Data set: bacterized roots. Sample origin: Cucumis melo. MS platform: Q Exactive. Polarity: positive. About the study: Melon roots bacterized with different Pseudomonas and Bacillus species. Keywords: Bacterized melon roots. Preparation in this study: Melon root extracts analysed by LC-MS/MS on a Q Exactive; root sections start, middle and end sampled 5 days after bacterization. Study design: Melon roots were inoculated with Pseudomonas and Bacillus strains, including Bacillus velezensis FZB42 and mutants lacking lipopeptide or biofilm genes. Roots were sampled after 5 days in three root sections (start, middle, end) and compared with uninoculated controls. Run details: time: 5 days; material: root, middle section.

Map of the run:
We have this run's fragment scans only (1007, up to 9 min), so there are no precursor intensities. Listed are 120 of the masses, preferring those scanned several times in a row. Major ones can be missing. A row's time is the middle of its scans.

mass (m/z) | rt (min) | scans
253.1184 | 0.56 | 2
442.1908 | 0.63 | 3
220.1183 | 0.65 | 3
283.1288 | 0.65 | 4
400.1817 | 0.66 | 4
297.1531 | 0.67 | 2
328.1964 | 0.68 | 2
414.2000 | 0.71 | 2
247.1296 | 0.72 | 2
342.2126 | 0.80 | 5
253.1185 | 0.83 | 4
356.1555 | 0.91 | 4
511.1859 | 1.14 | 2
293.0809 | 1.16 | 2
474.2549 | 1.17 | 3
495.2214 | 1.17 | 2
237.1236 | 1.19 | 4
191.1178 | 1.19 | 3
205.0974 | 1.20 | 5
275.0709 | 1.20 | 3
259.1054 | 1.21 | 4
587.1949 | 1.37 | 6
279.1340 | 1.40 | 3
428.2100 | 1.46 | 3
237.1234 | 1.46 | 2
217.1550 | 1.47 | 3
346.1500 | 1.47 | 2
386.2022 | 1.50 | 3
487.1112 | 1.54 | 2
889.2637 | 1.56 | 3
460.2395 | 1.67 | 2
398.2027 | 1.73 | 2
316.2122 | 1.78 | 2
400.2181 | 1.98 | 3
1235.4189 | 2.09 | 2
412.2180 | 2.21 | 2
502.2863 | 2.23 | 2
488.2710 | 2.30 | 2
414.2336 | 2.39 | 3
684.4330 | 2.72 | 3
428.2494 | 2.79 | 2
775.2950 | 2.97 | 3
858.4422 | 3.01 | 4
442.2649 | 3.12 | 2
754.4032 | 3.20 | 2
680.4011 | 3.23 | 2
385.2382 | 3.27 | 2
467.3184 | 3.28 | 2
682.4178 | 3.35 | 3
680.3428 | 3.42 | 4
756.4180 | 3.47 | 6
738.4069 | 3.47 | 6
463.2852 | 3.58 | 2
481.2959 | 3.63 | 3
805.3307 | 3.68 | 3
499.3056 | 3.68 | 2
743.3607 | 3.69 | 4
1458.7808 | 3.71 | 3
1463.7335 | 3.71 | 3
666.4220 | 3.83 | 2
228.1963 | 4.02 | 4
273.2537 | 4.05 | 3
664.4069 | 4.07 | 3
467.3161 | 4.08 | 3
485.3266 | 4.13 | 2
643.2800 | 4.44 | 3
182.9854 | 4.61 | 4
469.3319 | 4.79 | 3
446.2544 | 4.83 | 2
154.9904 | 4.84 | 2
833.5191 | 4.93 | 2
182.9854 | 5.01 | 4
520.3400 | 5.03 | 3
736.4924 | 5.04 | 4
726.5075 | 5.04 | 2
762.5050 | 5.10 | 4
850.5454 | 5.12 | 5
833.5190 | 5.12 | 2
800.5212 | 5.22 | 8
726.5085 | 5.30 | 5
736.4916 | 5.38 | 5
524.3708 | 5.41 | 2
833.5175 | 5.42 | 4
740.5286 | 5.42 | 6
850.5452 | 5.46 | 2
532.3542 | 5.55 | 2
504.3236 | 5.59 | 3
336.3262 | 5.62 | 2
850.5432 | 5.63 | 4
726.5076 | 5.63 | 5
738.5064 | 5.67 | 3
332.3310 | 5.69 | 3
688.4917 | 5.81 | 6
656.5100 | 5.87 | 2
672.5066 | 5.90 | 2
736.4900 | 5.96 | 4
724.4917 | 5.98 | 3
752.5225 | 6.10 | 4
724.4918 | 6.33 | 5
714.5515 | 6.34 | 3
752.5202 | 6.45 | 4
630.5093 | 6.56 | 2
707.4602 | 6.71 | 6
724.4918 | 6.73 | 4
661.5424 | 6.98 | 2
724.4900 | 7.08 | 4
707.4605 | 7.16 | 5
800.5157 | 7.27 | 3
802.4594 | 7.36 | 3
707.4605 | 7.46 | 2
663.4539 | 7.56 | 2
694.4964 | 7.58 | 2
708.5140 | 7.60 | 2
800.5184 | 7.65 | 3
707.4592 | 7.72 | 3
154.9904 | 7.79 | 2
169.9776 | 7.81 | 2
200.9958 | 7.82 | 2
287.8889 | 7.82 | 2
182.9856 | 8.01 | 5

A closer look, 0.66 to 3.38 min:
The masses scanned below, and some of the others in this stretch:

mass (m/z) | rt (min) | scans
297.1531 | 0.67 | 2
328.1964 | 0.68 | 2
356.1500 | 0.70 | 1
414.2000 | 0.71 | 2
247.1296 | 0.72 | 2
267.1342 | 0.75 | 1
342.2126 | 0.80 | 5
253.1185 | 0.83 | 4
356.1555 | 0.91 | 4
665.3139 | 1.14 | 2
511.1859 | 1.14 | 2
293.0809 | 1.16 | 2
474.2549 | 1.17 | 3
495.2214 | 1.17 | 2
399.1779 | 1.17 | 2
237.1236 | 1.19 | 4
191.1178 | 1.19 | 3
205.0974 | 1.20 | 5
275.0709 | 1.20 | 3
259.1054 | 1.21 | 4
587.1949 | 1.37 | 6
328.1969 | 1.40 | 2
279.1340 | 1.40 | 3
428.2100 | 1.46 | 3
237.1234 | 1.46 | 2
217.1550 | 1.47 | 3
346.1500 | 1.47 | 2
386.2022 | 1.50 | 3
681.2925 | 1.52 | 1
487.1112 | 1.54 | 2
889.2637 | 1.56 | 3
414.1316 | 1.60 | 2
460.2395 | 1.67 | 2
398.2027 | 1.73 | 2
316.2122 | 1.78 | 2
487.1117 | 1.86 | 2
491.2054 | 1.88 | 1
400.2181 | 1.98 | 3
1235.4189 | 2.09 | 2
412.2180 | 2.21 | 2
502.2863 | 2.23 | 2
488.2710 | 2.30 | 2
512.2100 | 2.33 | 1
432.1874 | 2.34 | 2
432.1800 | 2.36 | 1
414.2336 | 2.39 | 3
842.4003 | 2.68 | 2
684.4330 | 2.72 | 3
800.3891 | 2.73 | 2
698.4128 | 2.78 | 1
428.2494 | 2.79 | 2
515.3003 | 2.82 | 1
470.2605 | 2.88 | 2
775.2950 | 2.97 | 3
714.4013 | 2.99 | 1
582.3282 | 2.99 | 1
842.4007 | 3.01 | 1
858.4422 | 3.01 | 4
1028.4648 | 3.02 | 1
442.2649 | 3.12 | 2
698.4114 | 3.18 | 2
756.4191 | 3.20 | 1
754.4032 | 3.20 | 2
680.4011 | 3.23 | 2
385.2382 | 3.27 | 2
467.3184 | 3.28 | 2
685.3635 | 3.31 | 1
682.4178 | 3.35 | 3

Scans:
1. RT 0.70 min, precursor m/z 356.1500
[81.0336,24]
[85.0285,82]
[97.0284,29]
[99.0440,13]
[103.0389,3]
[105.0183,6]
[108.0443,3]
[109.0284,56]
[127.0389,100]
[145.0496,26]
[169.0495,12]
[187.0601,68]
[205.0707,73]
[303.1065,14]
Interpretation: Small ions: 127.0389 C6H7O3+, 109.0284 C6H5O2+, 105.0183 C3H5O4+, 99.0440 C5H7O2+, 97.0284 C5H5O2+, 85.0285 C4H5O2+, 81.0336 C5H5O+.

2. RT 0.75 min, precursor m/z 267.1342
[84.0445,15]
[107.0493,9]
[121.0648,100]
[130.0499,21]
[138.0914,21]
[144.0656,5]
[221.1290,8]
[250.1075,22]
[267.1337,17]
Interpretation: Likely gamma-glutamyltyramine, NC(CCC(=O)NCCc1ccc(O)cc1)C(=O)O (C13H18N2O4, [M+H]+). (p = 0.72).
Peak assignments: 84.0445 C4H6NO+ (loss of C9H13NO3); 107.0493 C7H7O+ hydroxybenzyl; 121.0648 C8H9O+ from *CCc1ccc(O)cc1; 130.0499 C5H8NO3+ from *C(=O)CCC(N)C(=O)O; 138.0914 C8H12NO+ from *NCCc1ccc(O)cc1; 144.0656 C6H10NO3+ (loss of C7H9NO); 221.1290 C12H17N2O2+ (loss of CH2O2); 250.1075 C13H16NO4+ (loss of NH3); 267.1337 C13H19N2O4+ precursor
Candidates for C13H18N2O4 [M+H]+, with the chance of each: gamma-glutamyltyramine, NC(CCC(=O)NCCc1ccc(O)cc1)C(=O)O: 72%; NC(=O)CCC(NCCc1ccc(O)cc1)C(=O)O: 3%; other: 25%

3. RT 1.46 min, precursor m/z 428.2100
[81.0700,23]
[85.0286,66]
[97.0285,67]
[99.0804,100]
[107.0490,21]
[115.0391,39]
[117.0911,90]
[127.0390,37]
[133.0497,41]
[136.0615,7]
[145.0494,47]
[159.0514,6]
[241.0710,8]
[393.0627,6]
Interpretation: Small ions: 133.0497 C5H9O4+, 127.0390 C6H7O3+, 117.0911 C6H13O2+, 115.0391 C5H7O3+, 107.0490 C7H7O+, 99.0804 C6H11O+, 97.0285 C5H5O2+, 85.0286 C4H5O2+, 81.0700 C6H9+.

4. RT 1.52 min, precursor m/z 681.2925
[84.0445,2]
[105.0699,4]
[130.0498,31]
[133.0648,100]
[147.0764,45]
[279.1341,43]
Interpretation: Small ions: 147.0764 C5H11N2O3+, 130.0498 C5H8NO3+. Tentative formulas, best first: C25H49N2O19+ 0.21.

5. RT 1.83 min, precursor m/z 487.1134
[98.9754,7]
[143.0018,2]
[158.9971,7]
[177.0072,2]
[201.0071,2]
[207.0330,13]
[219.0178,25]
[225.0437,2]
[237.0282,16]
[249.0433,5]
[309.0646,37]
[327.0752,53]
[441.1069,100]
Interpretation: Likely metal adduct ion. (p = 0.55)

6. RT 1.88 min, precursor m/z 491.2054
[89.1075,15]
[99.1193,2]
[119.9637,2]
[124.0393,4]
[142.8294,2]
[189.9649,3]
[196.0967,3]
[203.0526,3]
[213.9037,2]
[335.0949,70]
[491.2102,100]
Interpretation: Small ions: 124.0393 C6H6NO2+, 89.1075 C4H13N2+.

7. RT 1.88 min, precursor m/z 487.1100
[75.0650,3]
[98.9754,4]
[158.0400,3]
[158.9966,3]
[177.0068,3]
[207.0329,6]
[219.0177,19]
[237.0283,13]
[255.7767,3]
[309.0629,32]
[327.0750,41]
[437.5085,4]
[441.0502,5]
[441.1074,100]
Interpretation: Likely metal adduct ion. (p = 0.55)

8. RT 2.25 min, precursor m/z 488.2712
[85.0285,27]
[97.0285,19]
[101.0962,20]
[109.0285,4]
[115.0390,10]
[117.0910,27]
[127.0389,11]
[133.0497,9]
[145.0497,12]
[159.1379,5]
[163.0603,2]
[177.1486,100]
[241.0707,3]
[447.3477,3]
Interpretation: Ion formula probably C20H42NO12+. (p = 0.70).
Peak assignments: 85.0285 C4H5O2+; 97.0285 C5H5O2+; 101.0962 C6H13O+; 115.0390 C5H7O3+; 117.0910 C6H13O2+; 127.0389 C6H7O3+; 133.0497 C5H9O4+; 145.0497 C6H9O4+; 159.1379 C9H19O2+; 177.1486 C9H21O3+

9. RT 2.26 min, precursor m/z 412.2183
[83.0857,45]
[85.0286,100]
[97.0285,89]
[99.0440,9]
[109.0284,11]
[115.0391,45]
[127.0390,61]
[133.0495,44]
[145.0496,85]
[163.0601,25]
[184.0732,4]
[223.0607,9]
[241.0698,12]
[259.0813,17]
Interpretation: Likely 3-Hexenylvicianoside, CCC=CCCOC1OC(COC2OCC(O)C(O)C2O)C(O)C(O)C1O or a close isomer (C17H30O10, [M+NH4]+). (p = 0.75).
Peak assignments: 83.0857 C6H11+; 85.0286 C4H5O2+; 97.0285 C5H5O2+; 99.0440 C5H7O2+; 109.0284 C6H5O2+; 115.0391 C5H7O3+; 127.0390 C6H7O3+; 133.0495 C5H9O4+; 145.0496 C6H9O4+; 163.0601 C6H11O5+; 223.0607 C11H11O5+
Candidates for C17H30O10 [M+NH4]+, with the chance of each: 3-Hexenylvicianoside, CCC=CCCOC1OC(COC2OCC(O)C(O)C2O)C(O)C(O)C1O: 40%; CCC=CCCOC1OC(COC2OC(CO)C(O)C2O)C(O)C(O)C1O: 9%; CCC=CCCOC1OC(COC2OCC(O)(CO)C2O)C(O)C(O)C1O: 4%; other: 47%

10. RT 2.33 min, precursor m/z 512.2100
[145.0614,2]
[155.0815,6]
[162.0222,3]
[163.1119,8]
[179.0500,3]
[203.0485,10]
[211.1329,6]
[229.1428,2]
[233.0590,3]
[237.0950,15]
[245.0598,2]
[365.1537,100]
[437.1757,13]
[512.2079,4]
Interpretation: Ion C23H34N3O8S+, likely [M+H]+ of C23H33N3O8S; structure open. (p = 0.74).
Peak assignments: 155.0815 C7H11N2O2+; 163.1119 C11H15O+; 211.1329 C12H19O3+; 237.0950 C13H17O2S+; 365.1537 C18H25N2O4S+ (loss of C5H9NO4); 437.1757 C21H29N2O6S+ (loss of C2H5NO2); 512.2079 C23H34N3O8S+ precursor
Candidates for C23H33N3O8S [M+H]+, with the chance of each: CCCC(SCC(NC(=O)CCC(N)C(=O)O)C(=O)NCC(=O)O)C1(C)OC(=O)C2=C1CCC=C2: 15%; CC(C)(C)c1ccc(C(CC(=O)O)SCC(NC(=O)CCC(N)C(=O)O)C(=O)NCC(=O)O)cc1 (in silico): 5%; other: 80%

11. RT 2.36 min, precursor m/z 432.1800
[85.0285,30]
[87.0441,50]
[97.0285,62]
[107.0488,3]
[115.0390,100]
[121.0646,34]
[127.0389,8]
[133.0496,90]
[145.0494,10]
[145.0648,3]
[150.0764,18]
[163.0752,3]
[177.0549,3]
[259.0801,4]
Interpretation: Small ions: 127.0389 C6H7O3+, 115.0390 C5H7O3+, 97.0285 C5H5O2+, 87.0441 C4H7O2+, 85.0285 C4H5O2+. Tentative formulas, best first: C26H26NO5+ 0.41; C18H30N3O7S+ 0.35.

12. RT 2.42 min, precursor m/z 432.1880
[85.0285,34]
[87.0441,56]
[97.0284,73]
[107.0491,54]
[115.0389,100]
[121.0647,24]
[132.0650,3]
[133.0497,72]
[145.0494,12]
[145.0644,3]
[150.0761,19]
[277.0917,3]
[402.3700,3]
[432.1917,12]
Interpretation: Tentatively C=Cc1ccc(OC2OC(COC3OCC(O)(CO)C3O)C(O)C(O)C2O)cc1 or a related isomer (C19H26O10, [M+NH4]+). (p = 0.51).
Peak assignments: 85.0285 C4H5O2+; 87.0441 C4H7O2+; 97.0284 C5H5O2+; 107.0491 C7H7O+; 115.0389 C5H7O3+; 121.0647 C8H9O+; 133.0497 C5H9O4+; 145.0494 C6H9O4+; 150.0761 C5H12NO4+; 432.1917 C19H30NO10+ precursor

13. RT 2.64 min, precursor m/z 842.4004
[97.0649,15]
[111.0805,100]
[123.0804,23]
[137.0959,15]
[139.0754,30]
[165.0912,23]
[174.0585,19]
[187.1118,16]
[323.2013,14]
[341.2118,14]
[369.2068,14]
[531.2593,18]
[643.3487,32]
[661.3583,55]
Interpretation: Small ions: 123.0804 C8H11O+, 111.0805 C7H11O+, 97.0649 C6H9O+.

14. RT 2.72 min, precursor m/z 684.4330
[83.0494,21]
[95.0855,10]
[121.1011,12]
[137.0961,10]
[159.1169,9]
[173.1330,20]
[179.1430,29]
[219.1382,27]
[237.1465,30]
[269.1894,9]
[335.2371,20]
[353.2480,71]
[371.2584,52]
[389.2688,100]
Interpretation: Ion C36H62NO11+, likely [M+NH4]+ of C36H58O11; structure open. (p = 0.88).
Peak assignments: 83.0494 C5H7O+; 95.0855 C7H11+; 121.1011 C9H13+; 137.0961 C9H13O+; 159.1169 C12H15+; 173.1330 C13H17+; 179.1430 C12H19O+; 219.1382 C14H19O2+; 269.1894 C19H25O+; 335.2371 C24H31O+; 353.2480 C24H33O2+; 371.2584 C24H35O3+; 389.2688 C24H37O4+

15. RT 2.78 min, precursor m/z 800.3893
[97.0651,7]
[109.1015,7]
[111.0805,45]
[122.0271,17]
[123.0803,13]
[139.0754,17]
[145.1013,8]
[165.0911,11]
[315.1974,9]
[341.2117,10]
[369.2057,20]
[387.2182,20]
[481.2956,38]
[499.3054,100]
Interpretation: Ion C39H62NO14S+, likely [M+H]+ of C39H61NO14S; structure open. (p = 0.76). Class: Steroids and steroid derivatives.
Peak assignments: 97.0651 C6H9O+; 109.1015 C8H13+; 111.0805 C7H11O+; 122.0271 C3H8NO2S+; 123.0803 C8H11O+; 139.0754 C8H11O2+; 145.1013 C11H13+; 165.0911 C10H13O2+; 341.2117 C22H29O3+; 369.2057 C23H29O4+; 387.2182 C23H31O5+; 481.2956 C30H41O5+; 499.3054 C30H43O6+
Candidates for C39H61NO14S [M+H]+, with the chance of each: CC1(C)C(=O)C(OC2OC(CO)C(O)C(O)C2O)CC2C1=CCC1C2(C)C(=O)CC2(C)C(C(C)(O)C(=O)CC(SCC(N)C(=O)O)C(C)(C)O)C(O)CC12C (in silico): 14%; other: 86%

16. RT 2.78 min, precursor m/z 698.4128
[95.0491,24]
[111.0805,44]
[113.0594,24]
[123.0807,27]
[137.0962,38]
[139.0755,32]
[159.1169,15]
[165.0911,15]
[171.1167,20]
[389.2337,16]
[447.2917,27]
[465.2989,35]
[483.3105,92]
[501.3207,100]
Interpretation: Tentatively CC(C)(O)C=CC(=O)C(C)(O)C1C(O)CC2(C)C3CC=C4C(CC(OC5OC(CO)C(O)C(O)C5O)C(O)C4(C)C)C3(C)C(=O)CC12C or a related isomer (C36H56O12, [M+NH4]+). (p = 0.51).
Peak assignments: 95.0491 C6H7O+; 111.0805 C7H11O+; 113.0594 C6H9O2+; 123.0807 C8H11O+; 137.0962 C9H13O+; 139.0755 C8H11O2+; 159.1169 C12H15+; 165.0911 C10H13O2+; 171.1167 C13H15+; 389.2337 C23H33O5+; 501.3207 C30H45O6+ (loss of C6H15NO6)

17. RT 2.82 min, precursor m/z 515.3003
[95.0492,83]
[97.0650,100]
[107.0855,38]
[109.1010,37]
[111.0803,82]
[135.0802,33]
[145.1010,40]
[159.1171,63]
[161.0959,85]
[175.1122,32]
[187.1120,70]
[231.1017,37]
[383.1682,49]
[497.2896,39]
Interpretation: Tentatively Cucurbitacin I, CC(C)(O)C=CC(=O)C(C)(O)C1C(O)CC2(C)C3CC=C4C(C=C(O)C(=O)C4(C)C)C3(C)C(=O)CC12C or a related isomer (C30H42O7, [M+H]+). (p = 0.55).
Peak assignments: 95.0492 C6H7O+; 97.0650 C6H9O+; 107.0855 C8H11+; 109.1010 C8H13+; 111.0803 C7H11O+; 135.0802 C9H11O+; 145.1010 C11H13+; 159.1171 C12H15+; 161.0959 C11H13O+; 175.1122 C12H15O+; 187.1120 C13H15O+; 231.1017 C14H15O3+; 497.2896 C30H41O6+ (loss of H2O)
Candidates for C30H42O7 [M+H]+, with the chance of each: Cucurbitacin I, CC(C)(O)C=CC(=O)C(C)(O)C1C(O)CC2(C)C3CC=C4C(C=C(O)C(=O)C4(C)C)C3(C)C(=O)CC12C: 22%; other: 78%

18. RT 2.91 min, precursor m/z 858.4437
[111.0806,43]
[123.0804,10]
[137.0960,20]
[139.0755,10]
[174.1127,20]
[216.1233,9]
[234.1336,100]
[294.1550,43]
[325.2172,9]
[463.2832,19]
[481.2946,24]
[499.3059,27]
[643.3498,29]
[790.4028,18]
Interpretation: Small ions: 174.1127 C8H16NO3+, 137.0960 C9H13O+, 123.0804 C8H11O+, 111.0806 C7H11O+.

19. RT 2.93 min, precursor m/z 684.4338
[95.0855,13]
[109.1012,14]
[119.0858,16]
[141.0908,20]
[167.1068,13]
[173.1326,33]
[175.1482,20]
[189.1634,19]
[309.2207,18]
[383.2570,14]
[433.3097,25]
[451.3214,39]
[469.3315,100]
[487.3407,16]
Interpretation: Ion C36H62NO11+, likely [M+NH4]+ of C36H58O11; structure open. (p = 0.96).
Peak assignments: 95.0855 C7H11+; 109.1012 C8H13+; 119.0858 C9H11+; 141.0908 C8H13O2+; 167.1068 C10H15O2+; 173.1326 C13H17+; 175.1482 C13H19+; 189.1634 C14H21+; 309.2207 C22H29O+; 487.3407 C30H47O5+ (loss of C6H15NO6)

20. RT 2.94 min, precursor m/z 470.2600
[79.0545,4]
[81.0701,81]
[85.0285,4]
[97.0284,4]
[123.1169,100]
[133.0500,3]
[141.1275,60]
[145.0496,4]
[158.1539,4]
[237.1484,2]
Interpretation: Ion formula probably C20H40NO11+. (p = 0.73).
Peak assignments: 79.0545 C6H7+; 81.0701 C6H9+; 97.0284 C5H5O2+; 123.1169 C9H15+; 141.1275 C9H17O+

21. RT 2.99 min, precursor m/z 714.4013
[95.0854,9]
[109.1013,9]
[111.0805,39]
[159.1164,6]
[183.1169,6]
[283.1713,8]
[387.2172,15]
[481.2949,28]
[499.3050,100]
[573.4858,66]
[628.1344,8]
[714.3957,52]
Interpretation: Small ions: 159.1164 C12H15+, 111.0805 C7H11O+, 109.1013 C8H13+, 95.0854 C7H11+.

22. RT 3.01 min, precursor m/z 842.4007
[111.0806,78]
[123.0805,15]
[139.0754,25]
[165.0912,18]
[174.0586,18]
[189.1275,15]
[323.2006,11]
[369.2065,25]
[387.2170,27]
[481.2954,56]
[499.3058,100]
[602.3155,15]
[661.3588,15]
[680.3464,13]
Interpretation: Ion formula probably C41H64NO15S+. (p = 0.69).
Peak assignments: 111.0806 C7H11O+; 123.0805 C8H11O+; 139.0754 C8H11O2+; 165.0912 C10H13O2+; 174.0586 C7H12NO2S+; 189.1275 C13H17O+; 323.2006 C22H27O2+; 369.2065 C23H29O4+; 387.2170 C23H31O5+; 481.2954 C30H41O5+; 499.3058 C30H43O6+; 680.3464 C35H54NO10S+ (loss of C6H10O5)

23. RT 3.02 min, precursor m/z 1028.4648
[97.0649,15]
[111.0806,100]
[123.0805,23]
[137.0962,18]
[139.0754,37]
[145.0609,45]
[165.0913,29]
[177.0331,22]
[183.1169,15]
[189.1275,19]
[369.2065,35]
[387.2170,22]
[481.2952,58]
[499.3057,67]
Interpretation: Ion C48H74N3O19S+, likely [M+H]+ of C48H73N3O19S; structure open. (p = 0.73). Class: Steroids and steroid derivatives.
Peak assignments: 97.0649 C6H9O+; 111.0806 C7H11O+; 123.0805 C8H11O+; 137.0962 C9H13O+; 139.0754 C8H11O2+; 145.0609 C5H9N2O3+; 165.0913 C10H13O2+; 183.1169 C14H15+; 189.1275 C13H17O+

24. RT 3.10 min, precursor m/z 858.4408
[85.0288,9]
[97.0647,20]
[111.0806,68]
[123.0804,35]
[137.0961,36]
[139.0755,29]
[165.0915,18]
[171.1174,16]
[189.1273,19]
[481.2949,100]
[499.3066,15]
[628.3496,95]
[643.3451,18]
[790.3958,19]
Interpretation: Small ions: 171.1174 C13H15+, 165.0915 C10H13O2+, 137.0961 C9H13O+, 123.0804 C8H11O+, 111.0806 C7H11O+, 97.0647 C6H9O+, 85.0288 C4H5O2+.

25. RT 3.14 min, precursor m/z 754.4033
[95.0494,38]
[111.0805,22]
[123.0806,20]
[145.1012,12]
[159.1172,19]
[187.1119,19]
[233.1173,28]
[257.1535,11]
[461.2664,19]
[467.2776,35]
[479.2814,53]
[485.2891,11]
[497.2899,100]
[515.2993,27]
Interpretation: Ion C38H60NO14+, likely [M+NH4]+ of C38H56O14; structure open. (p = 0.90). Class: Steroids and steroid derivatives.
Peak assignments: 95.0494 C6H7O+; 111.0805 C7H11O+; 123.0806 C8H11O+; 145.1012 C11H13+; 159.1172 C12H15+; 187.1119 C13H15O+; 233.1173 C14H17O3+; 257.1535 C17H21O2+; 467.2776 C29H39O5+; 485.2891 C29H41O6+; 497.2899 C30H41O6+; 515.2993 C30H43O7+
Candidates for C38H56O14 [M+NH4]+, with the chance of each: CC(=O)OC(C)(C)C=CC(=O)C(C)(O)C1C(O)CC2(C)C3CC=C4C(CC(OC5OC(CO)C(O)C(O)C5O)C(=O)C4(C)C)C3(CO)C(=O)CC12C: 21%; other: 79%

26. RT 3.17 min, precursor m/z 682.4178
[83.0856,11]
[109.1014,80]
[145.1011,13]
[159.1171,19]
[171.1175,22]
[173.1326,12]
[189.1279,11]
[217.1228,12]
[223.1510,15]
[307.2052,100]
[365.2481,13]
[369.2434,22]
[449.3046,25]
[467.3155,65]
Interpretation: Ion C36H60NO11+, likely [M+NH4]+ of C36H56O11; structure open. (p = 0.92). Class: Steroids and steroid derivatives. A better scan would help confirm this.
Peak assignments: 83.0856 C6H11+; 109.1014 C8H13+; 145.1011 C11H13+; 159.1171 C12H15+; 171.1175 C13H15+; 173.1326 C13H17+; 189.1279 C13H17O+; 217.1228 C14H17O2+; 307.2052 C22H27O+; 365.2481 C25H33O2+; 369.2434 C24H33O3+

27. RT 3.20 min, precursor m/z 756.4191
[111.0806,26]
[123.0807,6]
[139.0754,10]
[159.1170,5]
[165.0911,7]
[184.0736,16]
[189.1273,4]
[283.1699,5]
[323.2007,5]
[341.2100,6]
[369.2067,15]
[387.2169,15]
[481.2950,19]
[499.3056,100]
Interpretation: Ion C38H62NO14+, likely [M+NH4]+ of C38H58O14; structure open. (p = 0.72). Class: Steroids and steroid derivatives.
Peak assignments: 111.0806 C7H11O+; 123.0807 C8H11O+; 139.0754 C8H11O2+; 159.1170 C12H15+; 165.0911 C10H13O2+; 189.1273 C13H17O+; 283.1699 C19H23O2+; 323.2007 C22H27O2+; 341.2100 C22H29O3+; 369.2067 C23H29O4+; 387.2169 C23H31O5+; 499.3056 C30H43O6+
Candidates for C38H58O14 [M+NH4]+, with the chance of each: CC(=O)OC(C)(C)C=CC(=O)C(C)(O)C1C(O)CC2(C)C3C(O)C=C4C(CC(OC5OC(CO)C(O)C(O)C5O)C(O)C4(C)C)C3(C)C(=O)CC12C (in silico): 10%; other: 90%

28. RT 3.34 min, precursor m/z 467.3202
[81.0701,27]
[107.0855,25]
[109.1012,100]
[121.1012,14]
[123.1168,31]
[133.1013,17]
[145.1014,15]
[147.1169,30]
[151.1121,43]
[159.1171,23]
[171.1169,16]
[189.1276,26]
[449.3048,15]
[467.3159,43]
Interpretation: Small ions: 171.1169 C13H15+, 159.1171 C12H15+, 151.1121 C10H15O+, 147.1169 C11H15+, 145.1014 C11H13+, 133.1013 C10H13+, 123.1168 C9H15+, 121.1012 C9H13+, 109.1012 C8H13+, 107.0855 C8H11+, 81.0701 C6H9+. Tentative formulas, best first: C23H47O9+ 0.22.

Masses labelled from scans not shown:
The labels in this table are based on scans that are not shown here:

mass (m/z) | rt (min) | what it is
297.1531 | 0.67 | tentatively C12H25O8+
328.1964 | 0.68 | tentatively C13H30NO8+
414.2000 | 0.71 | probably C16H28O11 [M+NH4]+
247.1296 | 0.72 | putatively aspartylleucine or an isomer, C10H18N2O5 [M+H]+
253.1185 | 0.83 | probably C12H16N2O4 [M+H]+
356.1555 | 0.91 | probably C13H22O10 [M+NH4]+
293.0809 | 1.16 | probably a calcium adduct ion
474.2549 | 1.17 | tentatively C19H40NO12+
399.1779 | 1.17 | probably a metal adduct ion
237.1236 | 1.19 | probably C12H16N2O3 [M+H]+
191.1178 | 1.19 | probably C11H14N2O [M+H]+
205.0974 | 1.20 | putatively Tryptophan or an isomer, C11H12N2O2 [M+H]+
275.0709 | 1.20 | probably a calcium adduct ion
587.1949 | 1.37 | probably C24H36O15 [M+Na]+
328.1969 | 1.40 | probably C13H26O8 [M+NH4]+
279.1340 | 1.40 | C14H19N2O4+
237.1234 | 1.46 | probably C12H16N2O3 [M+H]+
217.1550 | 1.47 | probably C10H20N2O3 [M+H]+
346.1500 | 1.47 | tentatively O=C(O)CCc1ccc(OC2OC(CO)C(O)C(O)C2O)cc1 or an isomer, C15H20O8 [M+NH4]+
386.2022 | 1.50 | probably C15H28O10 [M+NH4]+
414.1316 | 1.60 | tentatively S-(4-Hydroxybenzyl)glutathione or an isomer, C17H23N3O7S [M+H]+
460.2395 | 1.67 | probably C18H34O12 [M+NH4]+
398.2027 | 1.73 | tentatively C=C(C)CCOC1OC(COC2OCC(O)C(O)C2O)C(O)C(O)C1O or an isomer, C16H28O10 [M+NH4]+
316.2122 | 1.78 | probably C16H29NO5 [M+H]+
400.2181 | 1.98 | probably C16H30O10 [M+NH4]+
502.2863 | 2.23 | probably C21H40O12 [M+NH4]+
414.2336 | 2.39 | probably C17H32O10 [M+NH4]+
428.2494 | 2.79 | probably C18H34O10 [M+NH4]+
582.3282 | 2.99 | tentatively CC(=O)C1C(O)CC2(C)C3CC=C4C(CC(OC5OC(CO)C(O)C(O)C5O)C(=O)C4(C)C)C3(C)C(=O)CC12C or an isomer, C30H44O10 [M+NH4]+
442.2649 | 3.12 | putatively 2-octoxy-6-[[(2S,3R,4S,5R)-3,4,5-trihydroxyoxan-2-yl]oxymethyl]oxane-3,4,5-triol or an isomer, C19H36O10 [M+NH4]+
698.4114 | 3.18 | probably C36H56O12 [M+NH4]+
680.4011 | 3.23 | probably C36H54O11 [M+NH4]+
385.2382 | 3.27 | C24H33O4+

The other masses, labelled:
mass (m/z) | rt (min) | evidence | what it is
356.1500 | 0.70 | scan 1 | unknown
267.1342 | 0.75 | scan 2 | likely gamma-glutamyltyramine, C13H18N2O4 [M+H]+
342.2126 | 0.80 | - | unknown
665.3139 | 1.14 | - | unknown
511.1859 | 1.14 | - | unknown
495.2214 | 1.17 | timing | probably [2M+Na]+ of the molecule that gives 237.1236 (C12H16N2O3)
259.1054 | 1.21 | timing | probably [M+Na]+ of the molecule that gives 237.1236 (C12H16N2O3)
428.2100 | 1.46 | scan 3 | unknown
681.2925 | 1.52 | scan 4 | unknown
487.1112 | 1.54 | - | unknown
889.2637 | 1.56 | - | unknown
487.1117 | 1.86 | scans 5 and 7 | probably a metal adduct ion
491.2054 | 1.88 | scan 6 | unknown
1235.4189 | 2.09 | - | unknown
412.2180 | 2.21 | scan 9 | likely 3-Hexenylvicianoside or an isomer, C17H30O10 [M+NH4]+
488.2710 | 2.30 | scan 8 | tentatively C20H42NO12+
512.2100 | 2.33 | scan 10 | probably C23H33N3O8S [M+H]+
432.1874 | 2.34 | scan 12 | tentatively C=Cc1ccc(OC2OC(COC3OCC(O)(CO)C3O)C(O)C(O)C2O)cc1 or an isomer, C19H26O10 [M+NH4]+
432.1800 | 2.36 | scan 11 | unknown
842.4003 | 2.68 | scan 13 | unknown
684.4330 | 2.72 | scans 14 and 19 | probably C36H58O11 [M+NH4]+
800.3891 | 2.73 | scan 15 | probably C39H61NO14S [M+H]+
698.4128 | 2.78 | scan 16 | tentatively CC(C)(O)C=CC(=O)C(C)(O)C1C(O)CC2(C)C3CC=C4C(CC(OC5OC(CO)C(O)C(O)C5O)C(O)C4(C)C)C3(C)C(=O)CC12C or an isomer, C36H56O12 [M+NH4]+
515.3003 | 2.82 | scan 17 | tentatively Cucurbitacin I or an isomer, C30H42O7 [M+H]+
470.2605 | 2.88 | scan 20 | tentatively C20H40NO11+
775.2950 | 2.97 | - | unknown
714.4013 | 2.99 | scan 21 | unknown
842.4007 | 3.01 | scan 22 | tentatively C41H64NO15S+
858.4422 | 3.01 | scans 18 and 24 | unknown
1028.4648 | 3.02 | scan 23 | probably C48H73N3O19S [M+H]+
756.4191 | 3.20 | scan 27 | probably C38H58O14 [M+NH4]+
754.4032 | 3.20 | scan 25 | probably C38H56O14 [M+NH4]+
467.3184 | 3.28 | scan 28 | unknown
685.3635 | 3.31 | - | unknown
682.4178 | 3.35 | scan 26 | probably C36H56O11 [M+NH4]+

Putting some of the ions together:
- At 1.19 min, 3 masses probably come from one molecule, C12H16N2O3: 237.1236 [M+H]+, 259.1054 [M+Na]+ and 495.2214 [2M+Na]+.